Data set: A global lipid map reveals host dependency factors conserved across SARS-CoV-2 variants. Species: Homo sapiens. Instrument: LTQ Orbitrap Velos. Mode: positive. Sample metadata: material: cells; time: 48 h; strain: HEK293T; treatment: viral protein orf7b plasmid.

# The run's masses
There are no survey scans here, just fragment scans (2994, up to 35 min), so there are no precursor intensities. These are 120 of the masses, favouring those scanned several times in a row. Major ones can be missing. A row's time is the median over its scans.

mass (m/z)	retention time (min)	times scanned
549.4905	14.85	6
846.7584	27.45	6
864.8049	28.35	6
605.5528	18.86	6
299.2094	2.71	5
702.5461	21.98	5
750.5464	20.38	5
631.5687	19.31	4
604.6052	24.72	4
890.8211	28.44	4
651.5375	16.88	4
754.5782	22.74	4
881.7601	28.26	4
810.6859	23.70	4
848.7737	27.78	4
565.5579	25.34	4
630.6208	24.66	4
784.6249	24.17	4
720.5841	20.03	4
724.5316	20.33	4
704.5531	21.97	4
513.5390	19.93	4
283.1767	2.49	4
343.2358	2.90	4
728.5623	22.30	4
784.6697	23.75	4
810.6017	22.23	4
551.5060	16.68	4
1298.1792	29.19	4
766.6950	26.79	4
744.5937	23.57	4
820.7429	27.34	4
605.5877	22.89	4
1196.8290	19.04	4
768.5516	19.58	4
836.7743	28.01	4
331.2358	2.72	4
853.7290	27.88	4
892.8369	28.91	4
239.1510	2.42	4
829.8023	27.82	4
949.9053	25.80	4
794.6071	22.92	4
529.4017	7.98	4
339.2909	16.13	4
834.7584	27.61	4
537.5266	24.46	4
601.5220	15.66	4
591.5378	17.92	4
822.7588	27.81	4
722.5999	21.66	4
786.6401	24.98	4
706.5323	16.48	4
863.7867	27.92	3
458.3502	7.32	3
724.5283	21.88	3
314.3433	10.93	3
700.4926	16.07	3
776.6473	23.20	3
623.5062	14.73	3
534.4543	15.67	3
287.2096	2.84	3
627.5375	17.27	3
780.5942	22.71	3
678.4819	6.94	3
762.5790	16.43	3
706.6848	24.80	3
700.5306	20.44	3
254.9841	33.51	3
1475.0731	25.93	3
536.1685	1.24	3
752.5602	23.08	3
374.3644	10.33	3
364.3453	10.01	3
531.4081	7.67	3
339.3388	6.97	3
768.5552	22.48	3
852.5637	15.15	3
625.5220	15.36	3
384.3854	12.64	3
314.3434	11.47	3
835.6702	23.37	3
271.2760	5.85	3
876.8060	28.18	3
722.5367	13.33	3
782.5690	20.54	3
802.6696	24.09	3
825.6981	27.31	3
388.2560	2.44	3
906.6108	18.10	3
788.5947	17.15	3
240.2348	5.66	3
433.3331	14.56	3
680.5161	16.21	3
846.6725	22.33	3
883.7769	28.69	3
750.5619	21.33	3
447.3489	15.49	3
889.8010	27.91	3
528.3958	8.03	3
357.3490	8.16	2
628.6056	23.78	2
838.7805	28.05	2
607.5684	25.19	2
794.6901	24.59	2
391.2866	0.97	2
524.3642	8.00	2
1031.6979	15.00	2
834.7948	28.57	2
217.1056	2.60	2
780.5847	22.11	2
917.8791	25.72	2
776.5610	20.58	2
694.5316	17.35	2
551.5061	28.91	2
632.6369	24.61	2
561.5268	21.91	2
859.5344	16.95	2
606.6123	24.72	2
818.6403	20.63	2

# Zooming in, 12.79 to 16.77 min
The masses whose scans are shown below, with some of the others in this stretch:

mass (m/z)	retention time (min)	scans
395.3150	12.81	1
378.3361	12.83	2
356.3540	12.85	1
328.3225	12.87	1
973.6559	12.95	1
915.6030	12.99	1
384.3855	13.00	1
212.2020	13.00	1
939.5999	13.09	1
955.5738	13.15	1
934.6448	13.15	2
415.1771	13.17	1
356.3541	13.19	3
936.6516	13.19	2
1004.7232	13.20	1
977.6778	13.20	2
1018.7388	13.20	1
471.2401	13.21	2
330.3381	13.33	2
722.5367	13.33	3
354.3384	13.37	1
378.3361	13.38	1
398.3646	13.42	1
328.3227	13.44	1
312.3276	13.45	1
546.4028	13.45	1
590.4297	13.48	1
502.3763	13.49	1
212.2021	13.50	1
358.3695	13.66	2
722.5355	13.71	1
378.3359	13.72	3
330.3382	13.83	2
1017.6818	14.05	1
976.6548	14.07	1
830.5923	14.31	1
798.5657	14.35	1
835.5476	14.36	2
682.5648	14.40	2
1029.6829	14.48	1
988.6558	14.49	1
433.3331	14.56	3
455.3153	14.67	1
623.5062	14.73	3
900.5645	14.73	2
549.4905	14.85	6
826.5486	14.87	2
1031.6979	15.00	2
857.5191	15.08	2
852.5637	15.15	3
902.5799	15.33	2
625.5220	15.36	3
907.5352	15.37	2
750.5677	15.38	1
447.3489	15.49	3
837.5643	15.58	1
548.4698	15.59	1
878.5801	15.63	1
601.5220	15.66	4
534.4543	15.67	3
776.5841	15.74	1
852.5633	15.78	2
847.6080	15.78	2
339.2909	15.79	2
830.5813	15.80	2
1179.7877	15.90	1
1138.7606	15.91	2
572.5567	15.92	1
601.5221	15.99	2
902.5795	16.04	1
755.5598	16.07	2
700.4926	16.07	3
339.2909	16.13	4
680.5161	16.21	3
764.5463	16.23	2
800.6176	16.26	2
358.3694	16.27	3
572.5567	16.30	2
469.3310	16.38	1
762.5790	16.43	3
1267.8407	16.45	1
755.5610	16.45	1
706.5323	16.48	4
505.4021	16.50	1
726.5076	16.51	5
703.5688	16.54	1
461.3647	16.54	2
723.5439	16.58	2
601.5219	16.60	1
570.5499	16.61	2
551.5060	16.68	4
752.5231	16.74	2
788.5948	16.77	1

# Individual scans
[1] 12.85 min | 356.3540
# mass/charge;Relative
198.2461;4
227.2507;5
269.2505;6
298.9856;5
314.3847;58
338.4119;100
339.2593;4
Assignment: Composition C22H46NO2+; not identified further. This scan alone may not settle the call. Some main peaks are unassigned, so the spectrum may be mixed.

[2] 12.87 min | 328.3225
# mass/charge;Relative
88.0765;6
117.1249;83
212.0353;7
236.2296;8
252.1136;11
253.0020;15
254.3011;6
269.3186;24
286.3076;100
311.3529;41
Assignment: Composition C20H42NO2+; not identified further. This scan alone may not settle the call. Some main peaks are unassigned, so the spectrum may be mixed.

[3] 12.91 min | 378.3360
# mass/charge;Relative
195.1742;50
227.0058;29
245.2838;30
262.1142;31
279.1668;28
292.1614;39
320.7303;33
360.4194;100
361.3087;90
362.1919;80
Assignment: Composition C22H45NNaO2+; not identified further. This ion alone may not settle the call. Some main peaks are unassigned, so the spectrum may be mixed.

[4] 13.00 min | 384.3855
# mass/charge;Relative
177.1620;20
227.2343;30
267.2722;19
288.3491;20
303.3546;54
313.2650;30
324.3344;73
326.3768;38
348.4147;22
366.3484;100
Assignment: Ion formula probably C24H50NO2+. Some main peaks are unassigned, so the spectrum may be mixed.

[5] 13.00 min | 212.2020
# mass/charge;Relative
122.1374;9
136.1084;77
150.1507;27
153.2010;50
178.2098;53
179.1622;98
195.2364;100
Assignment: Ion formula probably C13H26NO+. Some main peaks are unassigned, so the spectrum may be mixed.

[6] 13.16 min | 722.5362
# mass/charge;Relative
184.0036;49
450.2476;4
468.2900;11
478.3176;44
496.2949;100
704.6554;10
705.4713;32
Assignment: Ion formula probably C38H77NO9P+. This scan alone may not settle the call. Some main peaks are unassigned, so the spectrum may be mixed.

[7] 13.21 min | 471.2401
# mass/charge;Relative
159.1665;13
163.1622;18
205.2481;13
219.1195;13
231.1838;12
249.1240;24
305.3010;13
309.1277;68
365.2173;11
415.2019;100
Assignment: Composition C27H35O7+; not identified further. This scan alone may not settle the call. Some main peaks are unassigned, so the spectrum may be mixed.

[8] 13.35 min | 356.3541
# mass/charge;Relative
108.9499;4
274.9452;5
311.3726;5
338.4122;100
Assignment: Ion formula probably C22H46NO2+. Some main peaks are unassigned, so the spectrum may be mixed.

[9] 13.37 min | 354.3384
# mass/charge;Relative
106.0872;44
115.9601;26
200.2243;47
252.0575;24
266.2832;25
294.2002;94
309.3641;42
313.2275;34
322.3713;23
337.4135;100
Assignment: Ion formula probably C22H44NO2+. This scan alone may not settle the call. Some main peaks are unassigned, so the spectrum may be mixed.

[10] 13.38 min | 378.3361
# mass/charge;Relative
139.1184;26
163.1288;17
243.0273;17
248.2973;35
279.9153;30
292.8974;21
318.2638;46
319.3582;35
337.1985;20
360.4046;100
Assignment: Composition C22H45NNaO2+; not identified further. This ion alone may not settle the call. Some main peaks are unassigned, so the spectrum may be mixed.

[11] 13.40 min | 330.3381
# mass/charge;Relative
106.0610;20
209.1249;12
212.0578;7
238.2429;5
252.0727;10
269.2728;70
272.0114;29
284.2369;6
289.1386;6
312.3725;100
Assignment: Ion formula probably C20H44NO2+. Some main peaks are unassigned, so the spectrum may be mixed.

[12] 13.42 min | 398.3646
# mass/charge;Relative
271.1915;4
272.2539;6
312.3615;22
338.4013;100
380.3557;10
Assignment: Ion formula probably C24H48NO3+. This scan alone may not settle the call. Some main peaks are unassigned, so the spectrum may be mixed.

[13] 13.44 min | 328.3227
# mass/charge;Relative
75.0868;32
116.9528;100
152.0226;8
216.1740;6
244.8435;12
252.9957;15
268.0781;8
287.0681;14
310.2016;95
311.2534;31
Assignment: Composition C20H42NO2+; not identified further. Some main peaks are unassigned, so the spectrum may be mixed.

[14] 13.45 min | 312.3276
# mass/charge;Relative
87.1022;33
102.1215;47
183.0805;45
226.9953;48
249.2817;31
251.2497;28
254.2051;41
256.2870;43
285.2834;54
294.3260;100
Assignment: Ion formula probably C20H42NO+. This scan alone may not settle the call. Some main peaks are unassigned, so the spectrum may be mixed.

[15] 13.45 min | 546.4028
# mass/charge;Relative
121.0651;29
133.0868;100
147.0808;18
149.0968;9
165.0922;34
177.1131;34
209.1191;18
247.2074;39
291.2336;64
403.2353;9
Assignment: Tentatively CCCCCCCCCc1ccc(OCCOCCOCCOCCOCCOCCOCCO)cc1 or a related isomer (C29H52O8, [M+NH4]+). Estimated probability 0.51.
Structure candidates for C29H52O8 [M+NH4]+, most likely first:
CCCCCCCCCc1ccc(OCCOCCOCCOCCOCCOCCOCCO)cc1: 0.21
CCCCCCC(C)(C)c1ccc(OCCOCCOCCOCCOCCOCCOCCO)cc1: 0.17
other: 0.62
Assigned peaks:
403.2353: C20H35O8+
291.2336: C19H31O2+
247.2074: C17H27O+
209.1191: C12H17O3+
165.0922: C10H13O2+
149.0968: C10H13O+
147.0808: C10H11O+
121.0651: C8H9O+

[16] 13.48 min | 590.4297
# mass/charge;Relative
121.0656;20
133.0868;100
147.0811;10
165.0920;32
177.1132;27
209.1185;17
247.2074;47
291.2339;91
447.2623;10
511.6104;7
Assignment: Tentatively CCCCCCCCCc1ccc(OCCOCCOCCOCCOCCOCCOCCOCCO)cc1 or a related isomer (C31H56O9, [M+NH4]+). Estimated probability 0.52.
Structure candidates for C31H56O9 [M+NH4]+, most likely first:
CCCCCCCCCc1ccc(OCCOCCOCCOCCOCCOCCOCCOCCO)cc1: 0.33
CCC(C)CCC(CC)c1ccc(OCCOCCOCCOCCOCCOCCOCCOCCO)cc1: 0.04
CCCCCCC(C)(C)c1ccc(OCCOCCOCCOCCOCCOCCOCCOCCO)cc1: 0.04
CCCCC(CCCC)c1ccc(OCCOCCOCCOCCOCCOCCOCCOCCO)cc1: 0.03
other: 0.56
Assigned peaks:
447.2623: C22H39O9+
291.2339: C19H31O2+
247.2074: C17H27O+
209.1185: C12H17O3+
165.0920: C10H13O2+
147.0811: C10H11O+
121.0656: C8H9O+

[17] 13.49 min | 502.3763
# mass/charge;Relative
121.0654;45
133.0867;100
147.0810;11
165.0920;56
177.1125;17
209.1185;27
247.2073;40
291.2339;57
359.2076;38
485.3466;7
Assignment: Tentatively CCCCCCCCCc1ccc(OCCOCCOCCOCCOCCOCCO)cc1 or a related isomer (C27H48O7, [M+NH4]+). Estimated probability 0.51. Likely class: Benzene and substituted derivatives.
Structure candidates for C27H48O7 [M+NH4]+, most likely first:
CCCCCCCCCc1ccc(OCCOCCOCCOCCOCCOCCO)cc1: 0.37
CCCCCCC(C)(C)c1ccc(OCCOCCOCCOCCOCCOCCO)cc1: 0.29
CCC(C)CCC(CC)c1ccc(OCCOCCOCCOCCOCCOCCO)cc1: 0.04
other: 0.30
Assigned peaks:
359.2076: C18H31O7+
247.2073: C17H27O+
209.1185: C12H17O3+
165.0920: C10H13O2+
147.0810: C10H11O+
121.0654: C8H9O+

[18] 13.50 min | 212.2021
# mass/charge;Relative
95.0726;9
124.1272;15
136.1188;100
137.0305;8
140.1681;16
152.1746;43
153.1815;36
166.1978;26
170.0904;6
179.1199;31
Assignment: Ion formula probably C13H26NO+. This scan alone may not settle the call. Some main peaks are unassigned, so the spectrum may be mixed.

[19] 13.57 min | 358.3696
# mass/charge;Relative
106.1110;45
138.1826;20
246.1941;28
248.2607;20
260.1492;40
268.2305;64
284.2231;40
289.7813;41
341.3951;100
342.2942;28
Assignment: Ion formula probably C22H48NO2+. Some main peaks are unassigned, so the spectrum may be mixed.

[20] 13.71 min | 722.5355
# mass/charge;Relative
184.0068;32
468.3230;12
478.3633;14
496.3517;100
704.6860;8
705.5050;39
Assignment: Ion formula probably C38H77NO9P+. This scan alone may not settle the call.

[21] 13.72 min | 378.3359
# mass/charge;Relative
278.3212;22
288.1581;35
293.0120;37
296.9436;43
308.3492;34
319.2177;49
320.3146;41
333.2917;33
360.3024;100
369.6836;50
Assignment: Composition C22H45NNaO2+; not identified further. This ion alone may not settle the call. Some main peaks are unassigned, so the spectrum may be mixed.

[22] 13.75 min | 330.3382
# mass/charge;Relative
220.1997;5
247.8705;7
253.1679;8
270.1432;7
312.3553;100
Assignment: Composition C20H44NO2+; not identified further. Some main peaks are unassigned, so the spectrum may be mixed.

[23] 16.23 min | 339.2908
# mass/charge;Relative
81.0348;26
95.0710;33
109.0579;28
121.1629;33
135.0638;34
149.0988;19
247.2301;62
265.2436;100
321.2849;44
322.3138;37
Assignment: Composition C21H39O3+; not identified further. This scan alone may not settle the call. Some main peaks are unassigned, so the spectrum may be mixed.

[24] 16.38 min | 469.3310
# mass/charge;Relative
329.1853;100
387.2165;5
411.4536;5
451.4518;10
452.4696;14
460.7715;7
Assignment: Ion formula probably C28H46NaO4+. This scan alone may not settle the call. Some main peaks are unassigned, so the spectrum may be mixed.

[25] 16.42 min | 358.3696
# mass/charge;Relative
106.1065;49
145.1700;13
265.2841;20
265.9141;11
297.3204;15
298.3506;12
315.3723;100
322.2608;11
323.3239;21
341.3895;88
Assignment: Composition C22H48NO2+; not identified further. Some main peaks are unassigned, so the spectrum may be mixed.

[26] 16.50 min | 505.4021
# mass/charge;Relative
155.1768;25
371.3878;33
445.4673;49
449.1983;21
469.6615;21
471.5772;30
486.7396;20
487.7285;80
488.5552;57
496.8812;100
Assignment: Ion formula probably C30H53N2O4+. This scan alone may not settle the call. Some main peaks are unassigned, so the spectrum may be mixed.

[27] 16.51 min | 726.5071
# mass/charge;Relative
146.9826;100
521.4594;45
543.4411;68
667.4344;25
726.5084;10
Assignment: Likely formula C38H74NO8P ([M+Na]+, ion C38H74NNaO8P+). Estimated probability 0.87. Likely class: Glycerophospholipids.
Assigned peaks:
726.5084: C38H74NNaO8P+ precursor
667.4344: C35H65NaO8P+ (C3H9N lost)
543.4411: C33H60NaO4+
521.4594: C33H61O4+
146.9826: C2H5NaO4P+

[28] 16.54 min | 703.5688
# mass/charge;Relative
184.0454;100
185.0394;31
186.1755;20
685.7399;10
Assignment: Ion formula probably C47H75O4+. This scan alone may not settle the call. Some main peaks are unassigned, so the spectrum may be mixed.

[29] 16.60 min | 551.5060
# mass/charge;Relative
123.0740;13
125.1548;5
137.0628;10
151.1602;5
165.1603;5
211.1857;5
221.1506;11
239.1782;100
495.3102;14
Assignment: Ion formula probably C35H67O4+. This scan alone may not settle the call.

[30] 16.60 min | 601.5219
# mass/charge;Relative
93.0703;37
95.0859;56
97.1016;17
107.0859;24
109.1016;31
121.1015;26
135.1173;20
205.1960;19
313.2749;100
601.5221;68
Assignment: Ion formula probably C39H69O4+.
Assigned peaks:
601.5221: C39H69O4+ precursor
313.2749: C19H37O3+
205.1960: C15H25+
135.1173: C10H15+
121.1015: C9H13+
109.1016: C8H13+
107.0859: C8H11+
97.1016: C7H13+
95.0859: C7H11+
93.0703: C7H9+

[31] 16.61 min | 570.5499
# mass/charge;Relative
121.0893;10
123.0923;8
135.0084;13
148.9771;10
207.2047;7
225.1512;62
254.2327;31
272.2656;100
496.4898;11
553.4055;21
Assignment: Ion formula probably C35H72NO4+. This scan alone may not settle the call. Some main peaks are unassigned, so the spectrum may be mixed.

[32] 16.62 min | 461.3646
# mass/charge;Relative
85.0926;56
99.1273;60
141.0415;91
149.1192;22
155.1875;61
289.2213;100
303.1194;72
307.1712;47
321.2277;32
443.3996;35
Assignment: Composition C29H49O4+; not identified further. This scan alone may not settle the call. Some main peaks are unassigned, so the spectrum may be mixed.

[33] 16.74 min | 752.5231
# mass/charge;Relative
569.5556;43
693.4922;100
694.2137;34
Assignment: Composition C40H76NNaO8P+; not identified further. This scan alone may not settle the call.

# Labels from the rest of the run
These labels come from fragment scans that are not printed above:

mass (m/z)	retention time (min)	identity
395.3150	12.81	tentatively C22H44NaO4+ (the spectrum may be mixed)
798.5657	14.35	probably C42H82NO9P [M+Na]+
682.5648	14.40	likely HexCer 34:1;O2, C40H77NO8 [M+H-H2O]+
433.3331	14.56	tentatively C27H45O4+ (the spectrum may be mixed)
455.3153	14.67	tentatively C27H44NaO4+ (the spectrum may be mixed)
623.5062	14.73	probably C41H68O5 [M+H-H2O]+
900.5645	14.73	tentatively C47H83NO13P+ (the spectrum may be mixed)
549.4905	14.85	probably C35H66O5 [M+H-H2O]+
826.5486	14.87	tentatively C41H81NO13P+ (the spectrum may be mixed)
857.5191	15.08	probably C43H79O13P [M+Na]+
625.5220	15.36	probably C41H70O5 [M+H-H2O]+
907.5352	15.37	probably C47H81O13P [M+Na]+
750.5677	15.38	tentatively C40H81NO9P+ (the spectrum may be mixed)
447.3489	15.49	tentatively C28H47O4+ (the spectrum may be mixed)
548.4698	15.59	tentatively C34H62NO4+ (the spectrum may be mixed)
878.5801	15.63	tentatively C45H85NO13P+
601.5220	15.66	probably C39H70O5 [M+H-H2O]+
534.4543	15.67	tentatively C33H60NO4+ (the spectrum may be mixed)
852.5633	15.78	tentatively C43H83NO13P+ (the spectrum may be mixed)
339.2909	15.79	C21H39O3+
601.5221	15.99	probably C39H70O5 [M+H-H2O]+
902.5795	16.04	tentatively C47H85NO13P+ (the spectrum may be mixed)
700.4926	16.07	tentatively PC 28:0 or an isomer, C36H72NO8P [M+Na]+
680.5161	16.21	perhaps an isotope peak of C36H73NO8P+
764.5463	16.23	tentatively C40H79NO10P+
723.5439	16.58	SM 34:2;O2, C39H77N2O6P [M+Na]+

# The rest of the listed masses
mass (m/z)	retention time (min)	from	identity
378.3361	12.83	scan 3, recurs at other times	probably C22H45NNaO2+ (the spectrum may be mixed) (perhaps background, or a peak's tail)
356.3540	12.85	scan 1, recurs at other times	probably C22H46NO2+ (the spectrum may be mixed) (perhaps background, or a peak's tail)
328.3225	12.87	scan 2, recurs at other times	probably C20H42NO2+ (the spectrum may be mixed) (perhaps background, or a peak's tail)
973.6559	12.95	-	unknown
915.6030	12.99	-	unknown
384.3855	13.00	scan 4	tentatively C24H50NO2+ (the spectrum may be mixed)
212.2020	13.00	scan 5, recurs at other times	tentatively C13H26NO+ (the spectrum may be mixed) (perhaps background, or a peak's tail)
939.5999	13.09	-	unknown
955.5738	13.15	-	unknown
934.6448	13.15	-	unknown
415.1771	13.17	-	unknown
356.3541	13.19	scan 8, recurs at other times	tentatively C22H46NO2+ (the spectrum may be mixed) (perhaps background, or a peak's tail)
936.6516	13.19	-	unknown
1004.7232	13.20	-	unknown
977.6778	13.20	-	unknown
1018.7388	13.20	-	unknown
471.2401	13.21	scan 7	probably C27H35O7+ (the spectrum may be mixed)
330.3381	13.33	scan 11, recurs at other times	tentatively C20H44NO2+ (the spectrum may be mixed) (perhaps background, or a peak's tail)
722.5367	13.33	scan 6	tentatively C38H77NO9P+ (the spectrum may be mixed)
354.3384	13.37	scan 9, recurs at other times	tentatively C22H44NO2+ (the spectrum may be mixed) (perhaps background, or a peak's tail)
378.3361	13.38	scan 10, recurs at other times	probably C22H45NNaO2+ (the spectrum may be mixed) (perhaps background, or a peak's tail)
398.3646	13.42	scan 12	tentatively C24H48NO3+ (the spectrum may be mixed)
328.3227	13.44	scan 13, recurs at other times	probably C20H42NO2+ (the spectrum may be mixed) (perhaps background, or a peak's tail)
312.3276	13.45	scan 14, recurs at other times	tentatively C20H42NO+ (the spectrum may be mixed) (perhaps background, or a peak's tail)
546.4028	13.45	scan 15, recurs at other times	tentatively CCCCCCCCCc1ccc(OCCOCCOCCOCCOCCOCCOCCO)cc1 or an isomer, C29H52O8 [M+NH4]+, usually a lab contaminant (perhaps background, or a peak's tail)
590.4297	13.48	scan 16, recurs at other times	tentatively CCCCCCCCCc1ccc(OCCOCCOCCOCCOCCOCCOCCOCCO)cc1 or an isomer, C31H56O9 [M+NH4]+, usually a lab contaminant (perhaps background, or a peak's tail)
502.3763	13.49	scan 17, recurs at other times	tentatively CCCCCCCCCc1ccc(OCCOCCOCCOCCOCCOCCO)cc1 or an isomer, C27H48O7 [M+NH4]+, usually a lab contaminant (perhaps background, or a peak's tail)
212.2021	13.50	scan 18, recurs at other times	tentatively C13H26NO+ (the spectrum may be mixed) (perhaps background, or a peak's tail)
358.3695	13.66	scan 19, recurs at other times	tentatively C22H48NO2+ (the spectrum may be mixed) (perhaps background, or a peak's tail)
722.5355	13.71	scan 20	tentatively C38H77NO9P+
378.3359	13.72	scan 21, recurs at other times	probably C22H45NNaO2+ (the spectrum may be mixed) (perhaps background, or a peak's tail)
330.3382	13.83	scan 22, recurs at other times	probably C20H44NO2+ (the spectrum may be mixed) (perhaps background, or a peak's tail)
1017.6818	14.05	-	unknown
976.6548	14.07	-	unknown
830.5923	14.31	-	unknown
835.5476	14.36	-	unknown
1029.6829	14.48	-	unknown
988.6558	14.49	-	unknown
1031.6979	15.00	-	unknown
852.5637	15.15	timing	probably [M+NH4]+ of the molecule that gives 857.5191 (C43H79O13P)
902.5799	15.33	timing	probably [M+NH4]+ of the molecule that gives 907.5352 (C47H81O13P)
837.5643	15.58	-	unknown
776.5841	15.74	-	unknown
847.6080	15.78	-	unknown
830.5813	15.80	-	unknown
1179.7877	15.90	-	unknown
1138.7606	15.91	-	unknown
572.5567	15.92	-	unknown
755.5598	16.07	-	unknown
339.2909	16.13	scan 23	probably C21H39O3+ (the spectrum may be mixed)
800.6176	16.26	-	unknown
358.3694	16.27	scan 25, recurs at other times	probably C22H48NO2+ (the spectrum may be mixed) (perhaps background, or a peak's tail)
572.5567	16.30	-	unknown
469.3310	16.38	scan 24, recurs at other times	tentatively C28H46NaO4+ (the spectrum may be mixed) (perhaps background, or a peak's tail)
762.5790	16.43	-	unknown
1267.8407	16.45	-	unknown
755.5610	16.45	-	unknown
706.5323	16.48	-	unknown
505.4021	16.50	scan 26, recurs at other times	tentatively C30H53N2O4+ (the spectrum may be mixed) (perhaps background, or a peak's tail)
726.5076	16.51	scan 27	probably C38H74NO8P [M+Na]+
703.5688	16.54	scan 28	tentatively C47H75O4+ (the spectrum may be mixed)
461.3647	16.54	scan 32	probably C29H49O4+ (the spectrum may be mixed)
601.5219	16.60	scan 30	tentatively C39H69O4+
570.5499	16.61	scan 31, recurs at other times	tentatively C35H72NO4+ (the spectrum may be mixed) (perhaps background, or a peak's tail)
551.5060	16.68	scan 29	tentatively C35H67O4+
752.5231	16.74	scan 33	probably C40H76NNaO8P+
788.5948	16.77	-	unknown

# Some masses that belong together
- At 15.08 min, 2 masses probably come from one molecule, C43H79O13P: 857.5191 [M+Na]+ and 852.5637 [M+NH4]+.
- At 15.37 min, 2 masses probably come from one molecule, C47H81O13P: 907.5352 [M+Na]+ and 902.5799 [M+NH4]+.